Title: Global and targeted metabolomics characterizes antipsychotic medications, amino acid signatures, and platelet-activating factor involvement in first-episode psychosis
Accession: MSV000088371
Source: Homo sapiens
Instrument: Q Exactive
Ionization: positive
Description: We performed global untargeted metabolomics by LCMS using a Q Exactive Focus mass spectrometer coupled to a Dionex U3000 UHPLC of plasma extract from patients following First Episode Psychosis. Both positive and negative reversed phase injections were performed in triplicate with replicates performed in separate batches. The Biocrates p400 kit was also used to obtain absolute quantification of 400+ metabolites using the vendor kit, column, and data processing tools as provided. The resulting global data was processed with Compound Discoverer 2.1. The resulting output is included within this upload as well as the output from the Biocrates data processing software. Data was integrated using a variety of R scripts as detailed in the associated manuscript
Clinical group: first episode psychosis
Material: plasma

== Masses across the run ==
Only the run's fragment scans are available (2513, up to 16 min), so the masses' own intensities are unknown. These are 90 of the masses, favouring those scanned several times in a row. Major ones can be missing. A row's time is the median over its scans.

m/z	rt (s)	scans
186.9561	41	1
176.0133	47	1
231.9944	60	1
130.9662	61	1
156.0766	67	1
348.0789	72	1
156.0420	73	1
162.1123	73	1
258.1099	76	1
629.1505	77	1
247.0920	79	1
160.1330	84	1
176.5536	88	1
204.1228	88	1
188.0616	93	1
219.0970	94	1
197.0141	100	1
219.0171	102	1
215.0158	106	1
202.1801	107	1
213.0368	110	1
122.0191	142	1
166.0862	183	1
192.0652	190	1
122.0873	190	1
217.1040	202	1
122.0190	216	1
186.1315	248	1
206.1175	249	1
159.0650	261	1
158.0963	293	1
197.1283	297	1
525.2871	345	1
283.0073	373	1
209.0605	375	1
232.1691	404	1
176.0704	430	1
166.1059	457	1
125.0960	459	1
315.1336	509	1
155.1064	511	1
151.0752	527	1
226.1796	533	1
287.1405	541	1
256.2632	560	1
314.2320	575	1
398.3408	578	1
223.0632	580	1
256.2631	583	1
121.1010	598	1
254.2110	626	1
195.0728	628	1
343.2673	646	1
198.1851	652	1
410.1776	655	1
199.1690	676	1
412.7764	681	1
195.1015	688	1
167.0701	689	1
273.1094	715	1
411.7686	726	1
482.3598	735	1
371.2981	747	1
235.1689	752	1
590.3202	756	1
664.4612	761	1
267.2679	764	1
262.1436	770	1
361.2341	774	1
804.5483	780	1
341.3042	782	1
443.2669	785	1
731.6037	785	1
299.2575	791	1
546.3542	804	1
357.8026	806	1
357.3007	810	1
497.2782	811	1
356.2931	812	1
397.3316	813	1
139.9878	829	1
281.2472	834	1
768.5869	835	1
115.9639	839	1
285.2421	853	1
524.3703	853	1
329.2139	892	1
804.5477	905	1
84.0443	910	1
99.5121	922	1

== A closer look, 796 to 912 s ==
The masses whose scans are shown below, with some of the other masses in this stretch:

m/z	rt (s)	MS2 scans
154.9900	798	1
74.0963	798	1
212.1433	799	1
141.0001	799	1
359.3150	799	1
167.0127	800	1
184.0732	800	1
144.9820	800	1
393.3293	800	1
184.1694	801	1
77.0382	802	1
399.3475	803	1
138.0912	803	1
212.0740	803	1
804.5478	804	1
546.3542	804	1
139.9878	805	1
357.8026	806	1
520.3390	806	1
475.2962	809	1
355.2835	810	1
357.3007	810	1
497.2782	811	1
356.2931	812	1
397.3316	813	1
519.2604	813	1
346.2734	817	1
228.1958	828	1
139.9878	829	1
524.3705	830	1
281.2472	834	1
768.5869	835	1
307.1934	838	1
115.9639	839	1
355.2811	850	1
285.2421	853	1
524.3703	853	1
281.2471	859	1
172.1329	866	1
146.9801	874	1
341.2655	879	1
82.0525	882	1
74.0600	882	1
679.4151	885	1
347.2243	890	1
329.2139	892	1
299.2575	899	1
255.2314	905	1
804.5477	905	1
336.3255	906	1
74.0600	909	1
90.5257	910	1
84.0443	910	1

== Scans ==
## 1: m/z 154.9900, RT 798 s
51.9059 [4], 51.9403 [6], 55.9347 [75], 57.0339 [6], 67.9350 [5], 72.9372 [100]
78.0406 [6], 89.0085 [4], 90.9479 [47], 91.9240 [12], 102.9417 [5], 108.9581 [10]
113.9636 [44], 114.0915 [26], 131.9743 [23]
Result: Likely inorganic or metal-containing ion.

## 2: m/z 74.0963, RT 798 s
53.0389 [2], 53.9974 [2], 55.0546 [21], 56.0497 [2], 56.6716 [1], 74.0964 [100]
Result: Ion formula probably C4H12N+.

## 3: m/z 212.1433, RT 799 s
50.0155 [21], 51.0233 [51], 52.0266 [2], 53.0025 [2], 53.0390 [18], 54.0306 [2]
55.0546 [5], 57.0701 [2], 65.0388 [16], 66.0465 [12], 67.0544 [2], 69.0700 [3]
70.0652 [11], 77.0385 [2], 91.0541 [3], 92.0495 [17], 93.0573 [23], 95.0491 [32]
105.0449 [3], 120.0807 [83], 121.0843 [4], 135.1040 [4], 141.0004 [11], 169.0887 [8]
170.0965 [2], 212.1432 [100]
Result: Tentatively N-phenyl-4-propan-2-ylaniline, CC(C)c1ccc(Nc2ccccc2)cc1 (C15H17N, [M+H]+).
Peak assignments: 50.0155 = C4H2+• | 51.0233 = C4H3+ | 53.0390 = C4H5+ | 55.0546 = C4H7+ | 65.0388 = C5H5+ | 70.0652 = C4H8N+ | 92.0495 = C6H6N+ | 93.0573 = C6H7N+• | 120.0807 = C8H10N+ (loss of C7H8) | 212.1432 = C15H18N+ precursor
Candidates for C15H17N [M+H]+, with the chance of each: N-phenyl-4-propan-2-ylaniline, CC(C)c1ccc(Nc2ccccc2)cc1, p=0.61 | not listed, p=0.39

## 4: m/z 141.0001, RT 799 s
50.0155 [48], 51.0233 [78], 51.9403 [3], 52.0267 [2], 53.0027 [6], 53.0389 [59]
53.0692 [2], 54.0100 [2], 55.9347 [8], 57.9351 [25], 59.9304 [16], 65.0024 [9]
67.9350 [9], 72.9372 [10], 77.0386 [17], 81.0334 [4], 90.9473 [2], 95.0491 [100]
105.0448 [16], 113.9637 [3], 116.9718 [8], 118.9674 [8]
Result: The ion is C6H5O2S+. Likely class: Benzene and substituted derivatives.
Peak assignments: 50.0155 = C4H2+• | 51.0233 = C4H3+ (loss of C2H2O2S) | 53.0027 = C3HO+ (loss of C3H4OS) | 53.0389 = C4H5+ (loss of C2O2S) | 65.0024 = C4HO+ (loss of C2H4OS) | 77.0386 = C6H5+ (loss of O2S)

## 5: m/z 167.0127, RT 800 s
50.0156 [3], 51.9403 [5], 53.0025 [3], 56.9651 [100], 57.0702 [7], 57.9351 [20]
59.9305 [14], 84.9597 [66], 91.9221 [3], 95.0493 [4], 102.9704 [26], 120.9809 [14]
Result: Likely inorganic or metal-containing ion.

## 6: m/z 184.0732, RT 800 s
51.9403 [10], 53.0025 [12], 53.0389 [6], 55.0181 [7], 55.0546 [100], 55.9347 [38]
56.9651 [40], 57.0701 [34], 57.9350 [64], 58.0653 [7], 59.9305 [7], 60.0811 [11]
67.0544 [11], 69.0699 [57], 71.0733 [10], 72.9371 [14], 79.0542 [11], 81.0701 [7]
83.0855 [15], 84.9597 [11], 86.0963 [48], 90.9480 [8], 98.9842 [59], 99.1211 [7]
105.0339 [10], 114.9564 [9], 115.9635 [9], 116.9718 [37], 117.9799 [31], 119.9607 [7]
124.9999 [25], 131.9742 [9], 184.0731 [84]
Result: The ion is C5H15NO4P+. A better scan would help confirm this.
Peak assignments: 53.0025 = C3HO+ | 53.0389 = C4H5+ | 55.0181 = C3H3O+ | 55.0546 = C4H7+ | 57.0701 = C4H9+ | 58.0653 = C3H8N+ | 60.0811 = C3H10N+ | 67.0544 = C5H7+ | 69.0699 = C5H9+ | 86.0963 = C5H12N+ (loss of H3PO4) | 98.9842 = H4O4P+ (loss of C5H11N) | 124.9999 = C2H6O4P+ (loss of C3H9N) | 184.0731 = C5H15NO4P+ precursor
Candidates, with the chance of each: Phosphocholine, C[N+](C)(C)CCOP(=O)([O-])O as [M]+, p=0.09 | trimethyl(1-phosphonooxyethyl)azanium, CC(OP(=O)(O)O)[N+](C)(C)C as [M]+, p=0.04 | not listed, p=0.87

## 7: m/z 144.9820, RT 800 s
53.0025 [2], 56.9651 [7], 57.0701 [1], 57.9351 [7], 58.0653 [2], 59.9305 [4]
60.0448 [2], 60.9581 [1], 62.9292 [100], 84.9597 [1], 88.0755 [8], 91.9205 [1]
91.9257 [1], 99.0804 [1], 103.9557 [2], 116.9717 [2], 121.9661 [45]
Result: Likely inorganic or metal-containing ion.

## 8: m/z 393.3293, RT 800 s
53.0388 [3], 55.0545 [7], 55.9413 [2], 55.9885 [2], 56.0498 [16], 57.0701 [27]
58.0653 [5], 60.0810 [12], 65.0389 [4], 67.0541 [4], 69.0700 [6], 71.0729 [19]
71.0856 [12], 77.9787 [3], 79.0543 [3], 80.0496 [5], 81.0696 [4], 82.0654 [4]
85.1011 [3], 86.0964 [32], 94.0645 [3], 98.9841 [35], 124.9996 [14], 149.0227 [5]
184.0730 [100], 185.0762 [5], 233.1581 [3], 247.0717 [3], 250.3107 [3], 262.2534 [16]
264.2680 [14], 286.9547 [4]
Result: By mass alone: 86.0964 C5H12N+, 80.0496 C5H6N+, 71.0856 C5H11+, 69.0700 C5H9+, 60.0810 C3H10N+, 57.0701 C4H9+, 56.0498 C3H6N+, 55.0545 C4H7+.

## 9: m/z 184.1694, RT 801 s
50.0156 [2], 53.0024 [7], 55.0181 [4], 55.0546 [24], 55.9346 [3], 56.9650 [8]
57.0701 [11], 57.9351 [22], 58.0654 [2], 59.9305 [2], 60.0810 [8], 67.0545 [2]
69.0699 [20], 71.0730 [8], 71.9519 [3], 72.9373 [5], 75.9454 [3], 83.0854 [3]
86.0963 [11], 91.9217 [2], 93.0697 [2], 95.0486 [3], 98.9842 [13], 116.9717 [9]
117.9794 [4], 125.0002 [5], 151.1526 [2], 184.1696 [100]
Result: Ion formula probably C11H22NO+.
Peak assignments: 53.0024 = C3HO+ | 55.0181 = C3H3O+ | 55.0546 = C4H7+ | 57.0701 = C4H9+ | 58.0654 = C3H8N+ | 60.0810 = C3H10N+ | 67.0545 = C5H7+ | 69.0699 = C5H9+ | 83.0854 = C6H11+ | 86.0963 = C5H12N+ (loss of C6H10O) | 93.0697 = C7H9+ | 95.0486 = C6H7O+ | 184.1696 = C11H22NO+ precursor

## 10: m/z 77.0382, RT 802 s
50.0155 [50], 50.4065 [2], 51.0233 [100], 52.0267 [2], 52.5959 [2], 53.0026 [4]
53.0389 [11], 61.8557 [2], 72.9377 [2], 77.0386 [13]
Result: Tentatively Phenol, Oc1ccccc1 (C6H6O, [M+H-H2O]+).
Peak assignments: 50.0155 = C4H2+• | 51.0233 = C4H3+ (loss of C2H2) | 77.0386 = C6H5+ precursor
Candidates for C6H6O [M+H-H2O]+, with the chance of each: Phenol, Oc1ccccc1, p=0.68 | not listed, p=0.32

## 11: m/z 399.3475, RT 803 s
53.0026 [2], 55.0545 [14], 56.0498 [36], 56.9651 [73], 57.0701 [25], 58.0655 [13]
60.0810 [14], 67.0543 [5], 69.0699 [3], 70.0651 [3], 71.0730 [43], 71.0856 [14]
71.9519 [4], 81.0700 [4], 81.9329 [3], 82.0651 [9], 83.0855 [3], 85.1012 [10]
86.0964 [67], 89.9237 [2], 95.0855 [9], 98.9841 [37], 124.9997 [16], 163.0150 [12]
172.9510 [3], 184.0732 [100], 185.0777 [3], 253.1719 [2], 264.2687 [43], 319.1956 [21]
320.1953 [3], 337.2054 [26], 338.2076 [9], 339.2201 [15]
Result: By mass alone: 95.0855 C7H11+, 86.0964 C5H12N+, 85.1012 C6H13+, 82.0651 C5H8N+, 71.0856 C5H11+, 67.0543 C5H7+, 60.0810 C3H10N+, 58.0655 C3H8N+, 57.0701 C4H9+, 56.0498 C3H6N+, 55.0545 C4H7+.

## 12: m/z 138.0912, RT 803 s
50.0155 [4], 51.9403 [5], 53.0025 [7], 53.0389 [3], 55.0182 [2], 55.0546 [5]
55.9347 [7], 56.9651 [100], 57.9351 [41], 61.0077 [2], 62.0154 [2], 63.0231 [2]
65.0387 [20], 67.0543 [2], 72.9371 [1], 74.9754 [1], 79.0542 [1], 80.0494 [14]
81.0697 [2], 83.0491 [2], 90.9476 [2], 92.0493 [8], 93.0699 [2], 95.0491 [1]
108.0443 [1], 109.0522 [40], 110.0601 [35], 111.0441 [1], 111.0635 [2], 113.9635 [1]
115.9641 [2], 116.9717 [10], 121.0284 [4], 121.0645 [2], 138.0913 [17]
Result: The ion is C8H12NO+. Some main peaks are unassigned, so the spectrum may be mixed.

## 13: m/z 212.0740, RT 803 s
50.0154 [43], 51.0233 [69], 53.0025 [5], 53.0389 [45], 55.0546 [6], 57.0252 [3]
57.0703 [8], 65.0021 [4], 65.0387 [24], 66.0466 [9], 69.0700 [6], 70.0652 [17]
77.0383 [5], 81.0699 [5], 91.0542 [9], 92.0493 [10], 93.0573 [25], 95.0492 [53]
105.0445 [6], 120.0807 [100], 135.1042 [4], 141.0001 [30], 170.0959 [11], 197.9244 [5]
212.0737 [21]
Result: Tentatively 1-(benzenesulfonyl)pyrrolidine, O=S(=O)(c1ccccc1)N1CCCC1 (C10H13NO2S, [M+H]+). This spectrum alone may not be enough to confirm it.
Peak assignments: 50.0154 = C4H2+• | 51.0233 = C4H3+ | 53.0025 = C3HO+ | 53.0389 = C4H5+ | 55.0546 = C4H7+ | 57.0703 = C4H9+ | 65.0387 = C5H5+ | 69.0700 = C5H9+ | 70.0652 = C4H8N+ | 77.0383 = C6H5+ | 81.0699 = C6H9+ | 91.0542 = C7H7+ | 92.0493 = C6H6N+ | 93.0573 = C6H7N+• | 95.0492 = C6H7O+ | 120.0807 = C8H10N+ (loss of C2H4O2S) | 141.0001 = C6H5O2S+ (loss of C4H9N) | 212.0737 = C10H14NO2S+ precursor
Candidates for C10H13NO2S [M+H]+, with the chance of each: 1-(benzenesulfonyl)pyrrolidine, O=S(=O)(c1ccccc1)N1CCCC1, p=0.51 | not listed, p=0.49

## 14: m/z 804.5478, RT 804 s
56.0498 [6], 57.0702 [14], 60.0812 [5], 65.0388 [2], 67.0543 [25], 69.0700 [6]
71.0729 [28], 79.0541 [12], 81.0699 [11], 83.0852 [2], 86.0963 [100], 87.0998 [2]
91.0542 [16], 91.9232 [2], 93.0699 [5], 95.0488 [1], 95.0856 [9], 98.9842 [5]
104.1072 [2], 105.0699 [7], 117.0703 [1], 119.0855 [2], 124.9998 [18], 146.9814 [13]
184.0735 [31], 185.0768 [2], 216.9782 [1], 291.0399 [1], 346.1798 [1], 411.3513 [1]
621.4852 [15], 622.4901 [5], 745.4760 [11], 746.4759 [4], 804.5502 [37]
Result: Mass differences fit C3H9N to 745.4760. By mass alone: 105.0699 C8H9+, 95.0856 C7H11+, 93.0699 C7H9+, 91.0542 C7H7+, 86.0963 C5H12N+, 81.0699 C6H9+, 79.0541 C6H7+, 69.0700 C5H9+, 67.0543 C5H7+, 57.0702 C4H9+, 56.0498 C3H6N+. Commonly read as 91.0542 (benzyl or tropylium), though other structures fit. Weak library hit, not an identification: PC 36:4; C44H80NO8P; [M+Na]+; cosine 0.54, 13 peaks.

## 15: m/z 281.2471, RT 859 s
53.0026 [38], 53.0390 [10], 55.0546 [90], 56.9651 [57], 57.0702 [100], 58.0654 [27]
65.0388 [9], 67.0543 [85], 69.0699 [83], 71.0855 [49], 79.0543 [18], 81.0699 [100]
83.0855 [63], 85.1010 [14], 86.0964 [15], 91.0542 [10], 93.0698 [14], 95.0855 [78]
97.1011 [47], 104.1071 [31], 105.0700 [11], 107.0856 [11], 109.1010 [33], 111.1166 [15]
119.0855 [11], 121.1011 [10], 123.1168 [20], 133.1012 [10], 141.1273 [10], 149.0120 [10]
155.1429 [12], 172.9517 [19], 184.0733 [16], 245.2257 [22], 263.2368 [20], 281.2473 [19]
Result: Mass differences fit H2O to 263.2368, 2 H2O to 245.2257. By mass alone: 155.1429 C10H19O+, 141.1273 C9H17O+, 123.1168 C9H15+, 121.1011 C9H13+, 111.1166 C8H15+, 109.1010 C8H13+, 107.0856 C8H11+, 97.1011 C7H13+, 95.0855 C7H11+, 93.0698 C7H9+, 85.1010 C6H13+, 83.0855 C6H11+, 81.0699 C6H9+, 79.0543 C6H7+, 71.0855 C5H11+, 69.0699 C5H9+, 67.0543 C5H7+, 65.0388 C5H5+, 58.0654 C3H8N+, 57.0702 C4H9+, 55.0546 C4H7+, 53.0390 C4H5+.

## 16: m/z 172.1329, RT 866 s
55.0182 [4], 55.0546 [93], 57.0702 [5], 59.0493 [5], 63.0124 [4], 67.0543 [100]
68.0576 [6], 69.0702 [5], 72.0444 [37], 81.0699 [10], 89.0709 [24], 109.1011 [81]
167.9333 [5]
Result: The ion is C9H18NO2+. A better scan would help confirm this.
Peak assignments: 55.0182 = C3H3O+ | 55.0546 = C4H7+ | 57.0702 = C4H9+ | 59.0493 = C3H7O+ | 67.0543 = C5H7+ | 69.0702 = C5H9+ | 81.0699 = C6H9+ (loss of C3H9NO2) | 109.1011 = C8H13+ (loss of CH5NO2)

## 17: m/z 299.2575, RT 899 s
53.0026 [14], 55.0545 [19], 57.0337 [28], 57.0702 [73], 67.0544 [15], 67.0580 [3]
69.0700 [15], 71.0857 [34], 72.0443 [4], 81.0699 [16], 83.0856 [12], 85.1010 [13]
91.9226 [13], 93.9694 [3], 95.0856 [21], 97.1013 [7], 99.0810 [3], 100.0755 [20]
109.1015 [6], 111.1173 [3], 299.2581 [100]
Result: Likely the lipid MG 15:0 (C18H36O4, [M+H-H2O]+).
Peak assignments: 53.0026 = C3HO+ | 55.0545 = C4H7+ | 57.0337 = C3H5O+ | 57.0702 = C4H9+ | 67.0544 = C5H7+ | 69.0700 = C5H9+ | 71.0857 = C5H11+ | 81.0699 = C6H9+ | 83.0856 = C6H11+ | 85.1010 = C6H13+ | 95.0856 = C7H11+ | 97.1013 = C7H13+ | 99.0810 = C6H11O+ | 109.1015 = C8H13+ | 299.2581 = C18H35O3+ precursor

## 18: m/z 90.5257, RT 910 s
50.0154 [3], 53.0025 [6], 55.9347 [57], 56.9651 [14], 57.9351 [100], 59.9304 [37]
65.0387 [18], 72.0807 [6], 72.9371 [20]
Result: Unknown.

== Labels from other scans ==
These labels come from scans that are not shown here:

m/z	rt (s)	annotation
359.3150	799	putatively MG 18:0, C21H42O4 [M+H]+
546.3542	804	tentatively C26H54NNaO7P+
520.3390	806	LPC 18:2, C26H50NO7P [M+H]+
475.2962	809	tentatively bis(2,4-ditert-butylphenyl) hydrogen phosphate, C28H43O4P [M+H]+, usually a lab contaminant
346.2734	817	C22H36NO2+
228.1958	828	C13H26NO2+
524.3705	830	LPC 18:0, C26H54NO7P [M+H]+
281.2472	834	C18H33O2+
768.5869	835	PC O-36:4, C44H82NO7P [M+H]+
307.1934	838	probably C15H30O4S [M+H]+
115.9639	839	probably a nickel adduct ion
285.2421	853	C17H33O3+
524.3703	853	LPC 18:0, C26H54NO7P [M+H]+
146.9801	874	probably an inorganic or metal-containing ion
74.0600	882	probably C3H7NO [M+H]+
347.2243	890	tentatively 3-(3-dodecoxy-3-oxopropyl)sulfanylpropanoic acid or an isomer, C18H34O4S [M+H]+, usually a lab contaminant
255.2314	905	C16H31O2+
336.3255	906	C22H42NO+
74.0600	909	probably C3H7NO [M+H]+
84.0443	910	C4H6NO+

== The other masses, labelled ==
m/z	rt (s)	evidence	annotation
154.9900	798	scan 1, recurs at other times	probably an inorganic or metal-containing ion (perhaps background, or a peak's tail)
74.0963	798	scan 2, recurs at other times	tentatively C4H12N+ (perhaps background, or a peak's tail)
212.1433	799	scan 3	tentatively N-phenyl-4-propan-2-ylaniline, C15H17N [M+H]+, usually a lab contaminant
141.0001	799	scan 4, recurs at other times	C6H5O2S+ (perhaps background, or a peak's tail)
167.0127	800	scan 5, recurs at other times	probably an inorganic or metal-containing ion (perhaps background, or a peak's tail)
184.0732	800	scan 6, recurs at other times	probably C5H15NO4P+ (perhaps background, or a peak's tail)
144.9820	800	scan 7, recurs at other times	probably an inorganic or metal-containing ion (perhaps background, or a peak's tail)
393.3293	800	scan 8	unassigned
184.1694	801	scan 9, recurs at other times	tentatively C11H22NO+ (perhaps background, or a peak's tail)
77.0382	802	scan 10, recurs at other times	tentatively Phenol, C6H6O [M+H-H2O]+ (perhaps background, or a peak's tail)
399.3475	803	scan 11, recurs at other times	unassigned (perhaps background, or a peak's tail)
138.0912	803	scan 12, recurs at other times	probably C8H12NO+ (the spectrum may be mixed) (perhaps background, or a peak's tail)
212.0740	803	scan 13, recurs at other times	tentatively 1-(benzenesulfonyl)pyrrolidine, C10H13NO2S [M+H]+ (perhaps background, or a peak's tail)
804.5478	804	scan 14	unassigned
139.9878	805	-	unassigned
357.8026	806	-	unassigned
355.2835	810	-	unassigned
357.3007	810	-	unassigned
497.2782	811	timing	probably [M+Na]+ of the molecule that gives 475.2962 (C28H43O4P), usually a lab contaminant
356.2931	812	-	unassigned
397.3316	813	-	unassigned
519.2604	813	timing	probably [M+2Na-H]+ of the molecule that gives 475.2962 (C28H43O4P), usually a lab contaminant
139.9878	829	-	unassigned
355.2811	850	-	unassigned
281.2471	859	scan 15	unassigned
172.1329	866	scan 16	probably C9H18NO2+
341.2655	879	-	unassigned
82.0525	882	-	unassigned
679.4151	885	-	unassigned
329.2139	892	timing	probably [M+H-H2O]+ of the molecule that gives 347.2243 (C18H34O4S), usually a lab contaminant
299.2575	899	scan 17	likely MG 15:0, C18H36O4 [M+H-H2O]+
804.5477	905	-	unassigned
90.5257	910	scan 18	unassigned

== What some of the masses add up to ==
- At 809 s, 3 masses probably come from one molecule, tentatively bis(2,4-ditert-butylphenyl) hydrogen phosphate (C28H43O4P), usually a lab contaminant: 475.2962 [M+H]+, 497.2782 [M+Na]+ and 519.2604 [M+2Na-H]+.
- At 890 s, 2 masses probably come from one molecule, tentatively 3-(3-dodecoxy-3-oxopropyl)sulfanylpropanoic acid or an isomer (C18H34O4S), usually a lab contaminant: 347.2243 [M+H]+ and 329.2139 [M+H-H2O]+.